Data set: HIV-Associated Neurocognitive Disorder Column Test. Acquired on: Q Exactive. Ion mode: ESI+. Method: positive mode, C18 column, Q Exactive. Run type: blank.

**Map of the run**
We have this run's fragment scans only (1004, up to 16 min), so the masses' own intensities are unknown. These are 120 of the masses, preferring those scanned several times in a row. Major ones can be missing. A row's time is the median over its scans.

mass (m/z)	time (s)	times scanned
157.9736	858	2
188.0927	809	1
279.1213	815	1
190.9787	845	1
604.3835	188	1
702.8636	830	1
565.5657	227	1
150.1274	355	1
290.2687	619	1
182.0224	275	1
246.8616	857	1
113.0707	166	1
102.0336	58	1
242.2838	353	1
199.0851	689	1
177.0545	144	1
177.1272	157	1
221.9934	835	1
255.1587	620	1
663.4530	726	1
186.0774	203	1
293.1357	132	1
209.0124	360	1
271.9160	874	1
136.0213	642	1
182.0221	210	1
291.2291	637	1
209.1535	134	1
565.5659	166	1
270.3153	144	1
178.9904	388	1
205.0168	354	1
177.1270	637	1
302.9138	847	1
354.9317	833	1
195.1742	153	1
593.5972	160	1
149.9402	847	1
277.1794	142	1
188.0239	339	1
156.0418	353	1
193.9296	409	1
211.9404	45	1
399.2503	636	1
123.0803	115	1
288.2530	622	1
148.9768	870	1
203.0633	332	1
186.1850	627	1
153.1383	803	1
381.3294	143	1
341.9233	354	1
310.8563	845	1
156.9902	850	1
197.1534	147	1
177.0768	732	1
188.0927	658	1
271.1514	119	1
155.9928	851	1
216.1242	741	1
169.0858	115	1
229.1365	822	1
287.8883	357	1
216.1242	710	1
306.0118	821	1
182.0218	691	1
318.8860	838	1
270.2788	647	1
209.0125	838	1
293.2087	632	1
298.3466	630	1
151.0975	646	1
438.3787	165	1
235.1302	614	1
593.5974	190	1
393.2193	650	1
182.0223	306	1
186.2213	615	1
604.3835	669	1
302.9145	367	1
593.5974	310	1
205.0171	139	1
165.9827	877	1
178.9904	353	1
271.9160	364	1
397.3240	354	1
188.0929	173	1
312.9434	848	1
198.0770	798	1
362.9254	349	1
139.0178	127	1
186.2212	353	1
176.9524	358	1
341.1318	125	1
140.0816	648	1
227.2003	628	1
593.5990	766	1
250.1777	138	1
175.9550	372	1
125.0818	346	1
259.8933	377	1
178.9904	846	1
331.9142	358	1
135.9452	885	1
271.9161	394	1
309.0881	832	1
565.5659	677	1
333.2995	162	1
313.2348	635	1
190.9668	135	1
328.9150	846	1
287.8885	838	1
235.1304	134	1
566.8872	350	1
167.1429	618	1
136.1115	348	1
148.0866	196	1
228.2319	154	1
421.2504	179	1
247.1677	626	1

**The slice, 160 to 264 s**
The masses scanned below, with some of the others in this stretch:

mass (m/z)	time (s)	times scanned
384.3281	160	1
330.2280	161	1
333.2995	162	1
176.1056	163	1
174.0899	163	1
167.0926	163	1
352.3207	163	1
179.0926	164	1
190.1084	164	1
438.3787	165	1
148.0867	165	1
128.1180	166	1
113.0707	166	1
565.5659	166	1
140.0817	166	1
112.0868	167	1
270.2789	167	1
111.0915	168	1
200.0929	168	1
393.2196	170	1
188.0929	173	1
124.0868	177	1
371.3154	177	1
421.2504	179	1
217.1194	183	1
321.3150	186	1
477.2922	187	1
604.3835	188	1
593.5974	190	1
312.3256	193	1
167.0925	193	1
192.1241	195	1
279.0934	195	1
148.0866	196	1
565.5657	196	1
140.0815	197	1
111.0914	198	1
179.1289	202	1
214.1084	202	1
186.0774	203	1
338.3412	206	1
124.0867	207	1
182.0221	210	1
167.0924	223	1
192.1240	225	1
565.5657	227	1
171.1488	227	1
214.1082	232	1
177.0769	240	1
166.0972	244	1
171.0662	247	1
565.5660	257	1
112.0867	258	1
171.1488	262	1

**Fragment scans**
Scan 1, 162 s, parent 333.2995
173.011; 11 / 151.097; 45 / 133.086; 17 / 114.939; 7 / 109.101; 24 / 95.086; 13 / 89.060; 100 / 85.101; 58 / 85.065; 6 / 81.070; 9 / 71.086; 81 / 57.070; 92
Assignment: [M+H]+ of C19H40O4; a weak lead is 2-[2-(2-tridecoxyethoxy)ethoxy]ethanol, CCCCCCCCCCCCCOCCOCCOCCO or something close to it. (p = 0.63).
Peaks: 151.097 = C6H15O4+; 109.101 = C8H13+; 95.086 = C7H11+; 85.101 = C6H13+; 85.065 = C5H9O+; 81.070 = C6H9+; 71.086 = C5H11+; 57.070 = C4H9+

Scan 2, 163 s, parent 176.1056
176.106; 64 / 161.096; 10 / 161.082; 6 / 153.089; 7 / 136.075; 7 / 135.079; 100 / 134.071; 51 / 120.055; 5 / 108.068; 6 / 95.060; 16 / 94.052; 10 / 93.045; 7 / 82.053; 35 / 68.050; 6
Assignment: Small ions: 161.082 C8H9N4+, 134.071 C7H8N3+, 120.055 C6H6N3+, 68.050 C4H6N+. No confident formula. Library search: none.

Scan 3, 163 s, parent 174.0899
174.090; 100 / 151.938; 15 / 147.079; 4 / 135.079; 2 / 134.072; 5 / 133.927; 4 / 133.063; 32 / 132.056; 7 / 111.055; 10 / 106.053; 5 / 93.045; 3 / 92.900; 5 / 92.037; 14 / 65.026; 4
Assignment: Precursor loses HCN to 147.079. Small ions: 132.056 C7H6N3+. No confident formula. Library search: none.

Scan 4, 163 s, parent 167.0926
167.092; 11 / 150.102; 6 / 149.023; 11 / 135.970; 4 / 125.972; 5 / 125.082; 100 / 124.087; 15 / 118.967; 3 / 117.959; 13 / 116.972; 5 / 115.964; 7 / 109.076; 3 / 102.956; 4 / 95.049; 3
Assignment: Best ion formula, uncertain: C7H11N4O+. (p = 0.62).
Peaks: 167.092 = precursor; 125.082 = C5H9N4+ loss of C2H2O; 124.087 = C6H10N3+ loss of HNCO
Structure candidates for C7H10N4O [M+H]+, most likely first: CC(=O)Nc1nc(C)nc(C)n1 (in silico) 9%; CC(=O)Nc1nnc(C)c(C)n1 (in silico) 5%; not listed 86%

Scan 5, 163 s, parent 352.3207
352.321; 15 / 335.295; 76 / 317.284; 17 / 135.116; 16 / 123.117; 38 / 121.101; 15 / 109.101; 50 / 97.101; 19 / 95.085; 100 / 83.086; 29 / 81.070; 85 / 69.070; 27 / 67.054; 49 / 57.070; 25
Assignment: Likely formula C22H38O2 ([M+NH4]+, ion C22H42NO2+). (p = 0.91).
Peaks: 352.321 = precursor; 335.295 = C22H39O2+ loss of NH3; 317.284 = C22H37O+ loss of H2O + NH3; 135.116 = C10H15+; 123.117 = C9H15+; 121.101 = C9H13+; 109.101 = C8H13+; 97.101 = C7H13+; 95.085 = C7H11+; 83.086 = C6H11+; 81.070 = C6H9+; 69.070 = C5H9+; 67.054 = C5H7+; 57.070 = C4H9+

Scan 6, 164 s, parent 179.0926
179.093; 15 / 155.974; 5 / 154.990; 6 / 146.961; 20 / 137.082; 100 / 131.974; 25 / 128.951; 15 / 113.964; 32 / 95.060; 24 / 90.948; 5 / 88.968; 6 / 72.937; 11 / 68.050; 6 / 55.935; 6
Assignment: Best ion formula, uncertain: C8H11N4O+. (p = 0.78).
Peaks: 179.093 = precursor; 137.082 = C6H9N4+ loss of C2H2O; 95.060 = C5H7N2+ loss of C3H4N2O; 68.050 = C4H6N+

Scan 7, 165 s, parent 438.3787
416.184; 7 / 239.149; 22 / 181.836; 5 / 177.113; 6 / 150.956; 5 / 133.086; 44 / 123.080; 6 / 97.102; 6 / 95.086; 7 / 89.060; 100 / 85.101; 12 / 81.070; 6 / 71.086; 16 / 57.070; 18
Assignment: Likely formula C23H48O6 ([M+NH4]+, ion C23H52NO6+). (p = 0.95).
Peaks: 239.149 = C10H23O6+; 123.080 = C8H11O+; 97.102 = C7H13+; 95.086 = C7H11+; 85.101 = C6H13+; 81.070 = C6H9+; 71.086 = C5H11+; 57.070 = C4H9+

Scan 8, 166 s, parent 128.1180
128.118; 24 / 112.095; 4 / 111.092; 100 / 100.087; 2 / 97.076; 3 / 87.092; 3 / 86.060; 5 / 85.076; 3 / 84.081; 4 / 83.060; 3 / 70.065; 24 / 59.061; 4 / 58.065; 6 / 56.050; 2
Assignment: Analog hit: 1-Methylhistamine | Cn1cnc(CCN)c1 | [M+H]+ | delta +2.0157 | +H2. So [M+H]+ of C6H13N3. Treat the relationship as a lead only.
Peaks: 128.118 = precursor; 111.092 = C6H11N2+ loss of NH3; 97.076 = C5H9N2+ loss of CH5N; 84.081 = C5H10N+ loss of CH4N2; 83.060 = C4H7N2+ loss of C2H7N; 70.065 = C4H8N+ loss of C2H6N2; 58.065 = C3H8N+ loss of C3H6N2; 56.050 = C3H6N+ loss of C3H8N2

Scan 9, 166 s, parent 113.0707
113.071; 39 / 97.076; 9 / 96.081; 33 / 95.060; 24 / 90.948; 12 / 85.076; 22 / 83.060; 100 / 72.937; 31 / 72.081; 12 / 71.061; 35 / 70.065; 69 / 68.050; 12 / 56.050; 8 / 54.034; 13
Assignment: Composition C5H9N2O+; not identified further. (p = 1.00).
Peaks: 113.071 = precursor; 95.060 = C5H7N2+ loss of H2O; 85.076 = C4H9N2+ loss of CO; 83.060 = C4H7N2+ loss of CH2O; 71.061 = C3H7N2+ loss of C2H2O; 70.065 = C4H8N+ loss of HNCO; 68.050 = C4H6N+ loss of CH3NO; 56.050 = C3H6N+ loss of C2H3NO; 54.034 = C3H4N+ loss of C2H5NO

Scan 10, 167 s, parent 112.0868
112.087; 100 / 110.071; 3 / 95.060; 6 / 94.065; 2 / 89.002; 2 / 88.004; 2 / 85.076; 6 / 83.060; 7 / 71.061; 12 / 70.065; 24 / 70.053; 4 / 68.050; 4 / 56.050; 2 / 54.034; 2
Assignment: Composition C5H10N3+; not identified further. (p = 1.00).
Peaks: 112.087 = precursor; 95.060 = C5H7N2+ loss of NH3; 85.076 = C4H9N2+ loss of HCN; 83.060 = C4H7N2+ loss of CH3N; 71.061 = C3H7N2+ loss of C2H3N; 70.065 = C4H8N+ loss of CH2N2; 68.050 = C4H6N+ loss of CH4N2; 56.050 = C3H6N+ loss of C2H4N2; 54.034 = C3H4N+ loss of C2H6N2

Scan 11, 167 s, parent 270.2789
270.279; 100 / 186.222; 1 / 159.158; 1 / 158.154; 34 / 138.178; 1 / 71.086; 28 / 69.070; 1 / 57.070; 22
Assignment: Likely formula C17H35NO ([M+H]+, ion C17H36NO+). (p = 0.97).
Peaks: 270.279 = precursor; 158.154 = C9H20NO+; 71.086 = C5H11+; 57.070 = C4H9+
Structure candidates for C17H35NO [M+H]+, most likely first: N,N-bis(2-ethylhexyl)formamide, CCCCC(CC)CN(C=O)CC(CC)CCCC 15%; N,N-dioctylformamide, CCCCCCCCN(C=O)CCCCCCCC 6%; N-octylnonanamide, CCCCCCCCNC(=O)CCCCCCCC 4%; not listed 75%

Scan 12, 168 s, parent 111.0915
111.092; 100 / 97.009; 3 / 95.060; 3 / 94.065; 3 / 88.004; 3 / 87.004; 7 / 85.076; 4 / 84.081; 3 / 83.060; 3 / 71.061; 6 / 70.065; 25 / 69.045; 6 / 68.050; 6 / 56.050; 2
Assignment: Composition C6H11N2+; not identified further. (p = 1.00).
Peaks: 111.092 = precursor; 95.060 = C5H7N2+ loss of CH4; 94.065 = C6H8N+ loss of NH3; 85.076 = C4H9N2+ loss of C2H2; 84.081 = C5H10N+ loss of HCN; 83.060 = C4H7N2+ loss of C2H4; 71.061 = C3H7N2+ loss of C3H4; 70.065 = C4H8N+ loss of C2H3N; 69.045 = C3H5N2+ loss of C3H6; 68.050 = C4H6N+ loss of C2H5N; 56.050 = C3H6N+ loss of C3H5N

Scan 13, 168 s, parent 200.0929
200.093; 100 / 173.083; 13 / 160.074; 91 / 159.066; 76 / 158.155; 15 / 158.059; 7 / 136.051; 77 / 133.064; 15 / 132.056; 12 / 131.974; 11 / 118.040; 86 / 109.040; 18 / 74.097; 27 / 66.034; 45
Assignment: Composition C10H10N5+; not identified further. (p = 0.93).
Peaks: 200.093 = precursor; 173.083 = C9H9N4+ loss of HCN; 160.074 = C8H8N4+•; 159.066 = C8H7N4+ loss of C2H3N; 133.064 = C7H7N3+•; 132.056 = C7H6N3+ loss of C3H4N2; 118.040 = C6H4N3+ loss of C4H6N2; 66.034 = C4H4N+

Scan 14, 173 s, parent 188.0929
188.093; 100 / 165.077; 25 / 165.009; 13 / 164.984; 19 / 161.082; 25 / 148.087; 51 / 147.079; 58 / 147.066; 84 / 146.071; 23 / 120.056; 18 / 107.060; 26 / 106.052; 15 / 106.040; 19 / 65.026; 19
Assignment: Composition C9H10N5+; not identified further. (p = 0.98).
Peaks: 188.093 = precursor; 161.082 = C8H9N4+ loss of HCN; 148.087 = C8H10N3+ loss of CN2; 147.079 = C8H9N3+•; 147.066 = C7H7N4+ loss of C2H3N; 146.071 = C8H8N3+ loss of CH2N2; 120.056 = C6H6N3+ loss of C3H4N2; 107.060 = C6H7N2+ loss of C3H3N3; 106.052 = C6H6N2+•; 106.040 = C5H4N3+ loss of C4H6N2; 65.026 = C4H3N+•

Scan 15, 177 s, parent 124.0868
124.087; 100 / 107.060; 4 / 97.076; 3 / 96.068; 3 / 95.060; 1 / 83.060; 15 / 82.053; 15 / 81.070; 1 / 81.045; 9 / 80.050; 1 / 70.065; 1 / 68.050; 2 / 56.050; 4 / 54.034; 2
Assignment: Composition C6H10N3+; not identified further. (p = 1.00).
Peaks: 124.087 = precursor; 107.060 = C6H7N2+ loss of NH3; 97.076 = C5H9N2+ loss of HCN; 95.060 = C5H7N2+ loss of CH3N; 83.060 = C4H7N2+ loss of C2H3N; 81.045 = C4H5N2+ loss of C2H5N; 80.050 = C5H6N+ loss of CH4N2; 70.065 = C4H8N+ loss of C2H2N2; 68.050 = C4H6N+ loss of C2H4N2; 56.050 = C3H6N+ loss of C3H4N2; 54.034 = C3H4N+ loss of C3H6N2

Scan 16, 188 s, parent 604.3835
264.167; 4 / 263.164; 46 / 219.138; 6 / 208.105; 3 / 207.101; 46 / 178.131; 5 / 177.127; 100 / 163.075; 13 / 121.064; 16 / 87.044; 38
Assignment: [M+NH4]+ of C34H50O8: Cc1cc(CCC(=O)OCCOCCOCCOC(=O)CCc2cc(C)c(O)c(C(C)(C)C)c2)cc(C(C)(C)C)c1O, or an isomer much like it. (p = 0.94). Likely class: Benzene and substituted derivatives.
Peaks: 263.164 = C16H23O3+; 219.138 = C14H19O2+; 207.101 = C12H15O3+; 177.127 = C12H17O+; 163.075 = C10H11O2+; 121.064 = C8H9O+; 87.044 = C4H7O2+
Structure candidates for C34H50O8 [M+NH4]+, most likely first: Cc1cc(CCC(=O)OCCOCCOCCOC(=O)CCc2cc(C)c(O)c(C(C)(C)C)c2)cc(C(C)(C)C)c1O 43%; not listed 57%

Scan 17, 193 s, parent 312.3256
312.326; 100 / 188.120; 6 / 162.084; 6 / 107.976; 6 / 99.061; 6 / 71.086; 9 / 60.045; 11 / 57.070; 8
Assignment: Composition C20H42NO+; not identified further. (p = 0.98).
Peaks: 312.326 = precursor; 71.086 = C5H11+; 60.045 = C2H6NO+; 57.070 = C4H9+
Structure candidates for C20H41NO [M+H]+, most likely first: N-octadecylacetamide, CCCCCCCCCCCCCCCCCCNC(C)=O 14%; Icosanamide, CCCCCCCCCCCCCCCCCCCC(N)=O 8%; N-octadecan-2-ylacetamide, CCCCCCCCCCCCCCCCC(C)NC(C)=O 7%; not listed 71%

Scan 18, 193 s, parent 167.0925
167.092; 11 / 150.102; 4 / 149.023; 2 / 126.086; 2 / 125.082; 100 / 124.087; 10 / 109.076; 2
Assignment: Likely formula C7H10N4O ([M+H]+, ion C7H11N4O+). (p = 0.95). Likely class: Organonitrogen compounds.
Peaks: 167.092 = precursor; 125.082 = C5H9N4+ loss of C2H2O; 124.087 = C6H10N3+ loss of HNCO
Structure candidates for C7H10N4O [M+H]+, most likely first: CC(=O)Nc1nc(C)nc(C)n1 (in silico) 6%; CC(=O)Nc1nnc(C)c(C)n1 (in silico) 5%; N-[6-(methylamino)pyrimidin-4-yl]acetamide, CNc1cc(NC(C)=O)ncn1 4%; not listed 85%

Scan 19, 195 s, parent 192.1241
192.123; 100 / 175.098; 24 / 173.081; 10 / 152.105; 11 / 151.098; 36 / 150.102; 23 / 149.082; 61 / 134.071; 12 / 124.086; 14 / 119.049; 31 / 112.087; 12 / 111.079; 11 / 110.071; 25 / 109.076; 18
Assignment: Composition C9H14N5+; not identified further. (p = 0.99).
Peaks: 192.123 = precursor; 175.098 = C9H11N4+ loss of NH3; 152.105 = C7H12N4+•; 151.098 = C7H11N4+ loss of C2H3N; 150.102 = C8H12N3+ loss of CH2N2; 149.082 = C7H9N4+ loss of C2H5N; 134.071 = C7H8N3+ loss of C2H6N2; 124.086 = C6H10N3+ loss of C3H4N2; 112.087 = C5H10N3+ loss of C4H4N2; 110.071 = C5H8N3+ loss of C4H6N2; 109.076 = C6H9N2+ loss of C3H5N3

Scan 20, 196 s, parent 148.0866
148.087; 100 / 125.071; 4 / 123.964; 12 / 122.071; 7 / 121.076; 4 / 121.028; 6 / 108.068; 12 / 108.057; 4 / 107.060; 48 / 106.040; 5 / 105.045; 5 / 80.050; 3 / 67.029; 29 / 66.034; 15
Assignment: Composition C8H10N3+; not identified further. (p = 0.93).
Peaks: 148.087 = precursor; 122.071 = C6H8N3+ loss of C2H2; 121.076 = C7H9N2+ loss of HCN; 108.068 = C6H8N2+•; 107.060 = C6H7N2+ loss of C2H3N; 106.040 = C5H4N3+ loss of C3H6; 105.045 = C6H5N2+ loss of C2H5N; 80.050 = C5H6N+ loss of C3H4N2; 67.029 = C3H3N2+ loss of C5H7N; 66.034 = C4H4N+ loss of C4H6N2

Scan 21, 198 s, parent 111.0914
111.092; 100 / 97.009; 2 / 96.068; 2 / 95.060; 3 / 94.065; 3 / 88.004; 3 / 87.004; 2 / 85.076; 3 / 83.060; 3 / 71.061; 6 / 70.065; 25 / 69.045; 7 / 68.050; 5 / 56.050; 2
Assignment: Composition C6H11N2+; not identified further. (p = 1.00).
Peaks: 111.092 = precursor; 95.060 = C5H7N2+ loss of CH4; 94.065 = C6H8N+ loss of NH3; 85.076 = C4H9N2+ loss of C2H2; 83.060 = C4H7N2+ loss of C2H4; 71.061 = C3H7N2+ loss of C3H4; 70.065 = C4H8N+ loss of C2H3N; 69.045 = C3H5N2+ loss of C3H6; 68.050 = C4H6N+ loss of C2H5N; 56.050 = C3H6N+ loss of C3H5N

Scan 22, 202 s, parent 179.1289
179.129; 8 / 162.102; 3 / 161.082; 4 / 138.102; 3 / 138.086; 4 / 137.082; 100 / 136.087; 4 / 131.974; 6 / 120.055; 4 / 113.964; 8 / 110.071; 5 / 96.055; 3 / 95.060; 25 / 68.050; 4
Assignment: Composition C9H15N4+; not identified further. (p = 1.00).
Peaks: 179.129 = precursor; 137.082 = C6H9N4+ loss of C3H6; 136.087 = C7H10N3+ loss of C2H5N; 110.071 = C5H8N3+ loss of C4H7N; 95.060 = C5H7N2+ loss of C4H8N2; 68.050 = C4H6N+

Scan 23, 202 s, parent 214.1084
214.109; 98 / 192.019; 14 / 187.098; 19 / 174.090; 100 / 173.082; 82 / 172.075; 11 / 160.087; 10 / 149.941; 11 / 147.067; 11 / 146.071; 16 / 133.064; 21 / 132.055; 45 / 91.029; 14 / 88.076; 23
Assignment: Composition C11H12N5+; not identified further. (p = 1.00).
Peaks: 214.109 = precursor; 187.098 = C10H11N4+ loss of HCN; 174.090 = C9H10N4+•; 173.082 = C9H9N4+ loss of C2H3N; 172.075 = C9H8N4+•; 160.087 = C9H10N3+ loss of C2H2N2; 147.067 = C7H7N4+ loss of C4H5N; 146.071 = C8H8N3+ loss of C3H4N2; 133.064 = C7H7N3+•; 132.055 = C7H6N3+ loss of C4H6N2; 91.029 = C5H3N2+

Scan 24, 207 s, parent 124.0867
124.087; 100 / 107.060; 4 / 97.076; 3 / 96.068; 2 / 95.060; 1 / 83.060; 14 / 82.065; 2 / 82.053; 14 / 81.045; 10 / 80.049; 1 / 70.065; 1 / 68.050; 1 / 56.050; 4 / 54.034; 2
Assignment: Composition C6H10N3+; not identified further. (p = 1.00).
Peaks: 124.087 = precursor; 107.060 = C6H7N2+ loss of NH3; 97.076 = C5H9N2+ loss of HCN; 95.060 = C5H7N2+ loss of CH3N; 83.060 = C4H7N2+ loss of C2H3N; 82.065 = C5H8N+ loss of CH2N2; 81.045 = C4H5N2+ loss of C2H5N; 80.049 = C5H6N+ loss of CH4N2; 70.065 = C4H8N+ loss of C2H2N2; 68.050 = C4H6N+ loss of C2H4N2; 56.050 = C3H6N+ loss of C3H4N2; 54.034 = C3H4N+ loss of C3H6N2

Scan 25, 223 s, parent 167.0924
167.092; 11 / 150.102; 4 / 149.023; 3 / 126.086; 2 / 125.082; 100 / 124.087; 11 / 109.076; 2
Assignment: Likely formula C7H10N4O ([M+H]+, ion C7H11N4O+). (p = 0.94).
Peaks: 167.092 = precursor; 125.082 = C5H9N4+ loss of C2H2O; 124.087 = C6H10N3+ loss of HNCO
Structure candidates for C7H10N4O [M+H]+, most likely first: CC(=O)Nc1nc(C)nc(C)n1 (in silico) 6%; CC(=O)Nc1nnc(C)c(C)n1 (in silico) 5%; N-[6-(methylamino)pyrimidin-4-yl]acetamide, CNc1cc(NC(C)=O)ncn1 4%; not listed 85%

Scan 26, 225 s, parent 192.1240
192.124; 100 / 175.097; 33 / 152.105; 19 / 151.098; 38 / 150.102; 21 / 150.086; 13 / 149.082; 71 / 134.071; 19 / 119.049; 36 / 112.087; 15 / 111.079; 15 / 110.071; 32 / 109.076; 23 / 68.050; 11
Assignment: Composition C9H14N5+; not identified further. (p = 0.98).
Peaks: 192.124 = precursor; 175.097 = C9H11N4+ loss of NH3; 152.105 = C7H12N4+•; 151.098 = C7H11N4+ loss of C2H3N; 150.102 = C8H12N3+ loss of CH2N2; 149.082 = C7H9N4+ loss of C2H5N; 134.071 = C7H8N3+ loss of C2H6N2; 112.087 = C5H10N3+ loss of C4H4N2; 110.071 = C5H8N3+ loss of C4H6N2; 109.076 = C6H9N2+ loss of C3H5N3; 68.050 = C4H6N+

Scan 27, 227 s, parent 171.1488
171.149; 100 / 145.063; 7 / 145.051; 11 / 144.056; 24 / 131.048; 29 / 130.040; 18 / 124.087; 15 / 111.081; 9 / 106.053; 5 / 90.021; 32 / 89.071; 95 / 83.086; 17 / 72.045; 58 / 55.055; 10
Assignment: Likely formula C9H18N2O ([M+H]+, ion C9H19N2O+). (p = 0.98).
Peaks: 171.149 = precursor; 111.081 = C7H11O+ loss of C2H8N2; 89.071 = C3H9N2O+ loss of C6H10; 83.086 = C6H11+ loss of C3H8N2O; 72.045 = C3H6NO+ loss of C6H13N; 55.055 = C4H7+
Structure candidates for C9H18N2O [M+H]+, most likely first: 3-Cyclohexyl-1,1-dimethylurea, CN(C)C(=O)NC1CCCCC1 18%; not listed 82%

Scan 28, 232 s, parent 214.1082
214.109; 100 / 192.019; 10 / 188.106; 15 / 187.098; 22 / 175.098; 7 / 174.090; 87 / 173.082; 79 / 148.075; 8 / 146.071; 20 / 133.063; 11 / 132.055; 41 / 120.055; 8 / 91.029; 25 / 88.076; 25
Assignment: Composition C11H12N5+; not identified further. (p = 1.00).
Peaks: 214.109 = precursor; 188.106 = C10H12N4+•; 187.098 = C10H11N4+ loss of HCN; 175.098 = C9H11N4+ loss of C2HN; 174.090 = C9H10N4+•; 173.082 = C9H9N4+ loss of C2H3N; 146.071 = C8H8N3+ loss of C3H4N2; 133.063 = C7H7N3+•; 132.055 = C7H6N3+ loss of C4H6N2; 120.055 = C6H6N3+ loss of C5H6N2; 91.029 = C5H3N2+

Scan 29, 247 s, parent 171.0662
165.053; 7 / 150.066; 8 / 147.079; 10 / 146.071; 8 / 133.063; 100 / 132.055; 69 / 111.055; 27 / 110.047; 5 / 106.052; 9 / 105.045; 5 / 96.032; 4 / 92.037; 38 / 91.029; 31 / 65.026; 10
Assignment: Ion C9H7N4+; neutral C9H6N4, RDBE 9; structure open.
Peaks: 132.055 = C7H6N3+ loss of C2HN; 105.045 = C6H5N2+ loss of C3H2N2; 92.037 = C5H4N2+•; 91.029 = C5H3N2+ loss of C4H4N2; 65.026 = C4H3N+•

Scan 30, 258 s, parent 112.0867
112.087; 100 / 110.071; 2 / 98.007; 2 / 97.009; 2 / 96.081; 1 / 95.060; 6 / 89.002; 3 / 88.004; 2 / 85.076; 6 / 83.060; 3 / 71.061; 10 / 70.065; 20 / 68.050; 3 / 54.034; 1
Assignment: Composition C5H10N3+; not identified further. (p = 1.00).
Peaks: 112.087 = precursor; 95.060 = C5H7N2+ loss of NH3; 85.076 = C4H9N2+ loss of HCN; 83.060 = C4H7N2+ loss of CH3N; 71.061 = C3H7N2+ loss of C2H3N; 70.065 = C4H8N+ loss of CH2N2; 68.050 = C4H6N+ loss of CH4N2; 54.034 = C3H4N+ loss of C2H6N2

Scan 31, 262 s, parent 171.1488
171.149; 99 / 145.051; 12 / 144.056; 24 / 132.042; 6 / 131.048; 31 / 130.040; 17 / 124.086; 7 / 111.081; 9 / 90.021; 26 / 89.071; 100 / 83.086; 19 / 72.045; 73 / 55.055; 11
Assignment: Likely formula C9H18N2O ([M+H]+, ion C9H19N2O+). (p = 0.94).
Peaks: 171.149 = precursor; 111.081 = C7H11O+ loss of C2H8N2; 89.071 = C3H9N2O+ loss of C6H10; 83.086 = C6H11+ loss of C3H8N2O; 72.045 = C3H6NO+ loss of C6H13N; 55.055 = C4H7+
Structure candidates for C9H18N2O [M+H]+, most likely first: 3-Cyclohexyl-1,1-dimethylurea, CN(C)C(=O)NC1CCCCC1 36%; not listed 64%

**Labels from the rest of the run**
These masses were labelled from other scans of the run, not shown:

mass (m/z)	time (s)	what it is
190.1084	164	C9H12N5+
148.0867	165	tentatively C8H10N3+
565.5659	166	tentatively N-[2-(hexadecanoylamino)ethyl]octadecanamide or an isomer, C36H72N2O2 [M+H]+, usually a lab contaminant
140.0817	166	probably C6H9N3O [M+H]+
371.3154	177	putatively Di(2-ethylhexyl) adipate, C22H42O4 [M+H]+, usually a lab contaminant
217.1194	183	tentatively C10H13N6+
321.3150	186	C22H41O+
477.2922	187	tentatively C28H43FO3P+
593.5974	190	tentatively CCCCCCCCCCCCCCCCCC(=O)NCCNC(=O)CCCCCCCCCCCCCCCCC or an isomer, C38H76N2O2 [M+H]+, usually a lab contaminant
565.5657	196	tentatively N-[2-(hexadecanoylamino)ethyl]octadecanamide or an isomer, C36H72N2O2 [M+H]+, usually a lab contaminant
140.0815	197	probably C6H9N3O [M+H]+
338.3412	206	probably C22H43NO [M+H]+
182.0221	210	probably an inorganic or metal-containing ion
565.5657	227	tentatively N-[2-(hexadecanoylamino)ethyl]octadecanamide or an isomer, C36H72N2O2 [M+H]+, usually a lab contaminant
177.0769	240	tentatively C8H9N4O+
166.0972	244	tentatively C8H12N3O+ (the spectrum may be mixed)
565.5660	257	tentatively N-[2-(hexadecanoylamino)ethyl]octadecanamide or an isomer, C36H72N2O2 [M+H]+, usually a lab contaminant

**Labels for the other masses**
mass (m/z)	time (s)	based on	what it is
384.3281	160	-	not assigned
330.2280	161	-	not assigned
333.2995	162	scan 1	tentatively 2-[2-(2-tridecoxyethoxy)ethoxy]ethanol or an isomer, C19H40O4 [M+H]+, usually a lab contaminant
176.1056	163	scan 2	not assigned
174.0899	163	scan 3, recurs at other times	not assigned (perhaps background, or a peak's tail)
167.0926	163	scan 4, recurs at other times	tentatively C7H11N4O+ (perhaps background, or a peak's tail)
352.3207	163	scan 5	probably C22H38O2 [M+NH4]+
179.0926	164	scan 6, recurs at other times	tentatively C8H11N4O+ (perhaps background, or a peak's tail)
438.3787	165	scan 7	probably C23H48O6 [M+NH4]+
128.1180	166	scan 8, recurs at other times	probably C6H13N3 [M+H]+ (perhaps background, or a peak's tail)
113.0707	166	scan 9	C5H9N2O+
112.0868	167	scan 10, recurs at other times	C5H10N3+ (perhaps background, or a peak's tail)
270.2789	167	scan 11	probably C17H35NO [M+H]+
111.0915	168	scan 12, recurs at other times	C6H11N2+ (perhaps background, or a peak's tail)
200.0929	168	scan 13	C10H10N5+
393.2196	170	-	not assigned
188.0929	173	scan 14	C9H10N5+
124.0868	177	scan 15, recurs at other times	C6H10N3+ (perhaps background, or a peak's tail)
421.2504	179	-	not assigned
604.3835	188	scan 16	Cc1cc(CCC(=O)OCCOCCOCCOC(=O)CCc2cc(C)c(O)c(C(C)(C)C)c2)cc(C(C)(C)C)c1O or an isomer, C34H50O8 [M+NH4]+, usually a lab contaminant
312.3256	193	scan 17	C20H42NO+
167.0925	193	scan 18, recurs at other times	probably C7H10N4O [M+H]+ (perhaps background, or a peak's tail)
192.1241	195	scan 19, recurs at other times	C9H14N5+ (perhaps background, or a peak's tail)
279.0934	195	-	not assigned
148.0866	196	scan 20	C8H10N3+
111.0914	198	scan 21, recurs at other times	C6H11N2+ (perhaps background, or a peak's tail)
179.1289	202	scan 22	C9H15N4+
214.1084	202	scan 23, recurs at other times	C11H12N5+ (perhaps background, or a peak's tail)
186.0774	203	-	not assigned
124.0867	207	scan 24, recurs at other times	C6H10N3+ (perhaps background, or a peak's tail)
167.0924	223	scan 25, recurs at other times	probably C7H10N4O [M+H]+ (perhaps background, or a peak's tail)
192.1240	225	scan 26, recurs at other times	C9H14N5+ (perhaps background, or a peak's tail)
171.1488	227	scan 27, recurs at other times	probably C9H18N2O [M+H]+ (perhaps background, or a peak's tail)
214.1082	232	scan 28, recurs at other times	C11H12N5+ (perhaps background, or a peak's tail)
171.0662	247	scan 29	C9H7N4+
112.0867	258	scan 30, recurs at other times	C5H10N3+ (perhaps background, or a peak's tail)
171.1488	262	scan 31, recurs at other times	probably C9H18N2O [M+H]+ (perhaps background, or a peak's tail)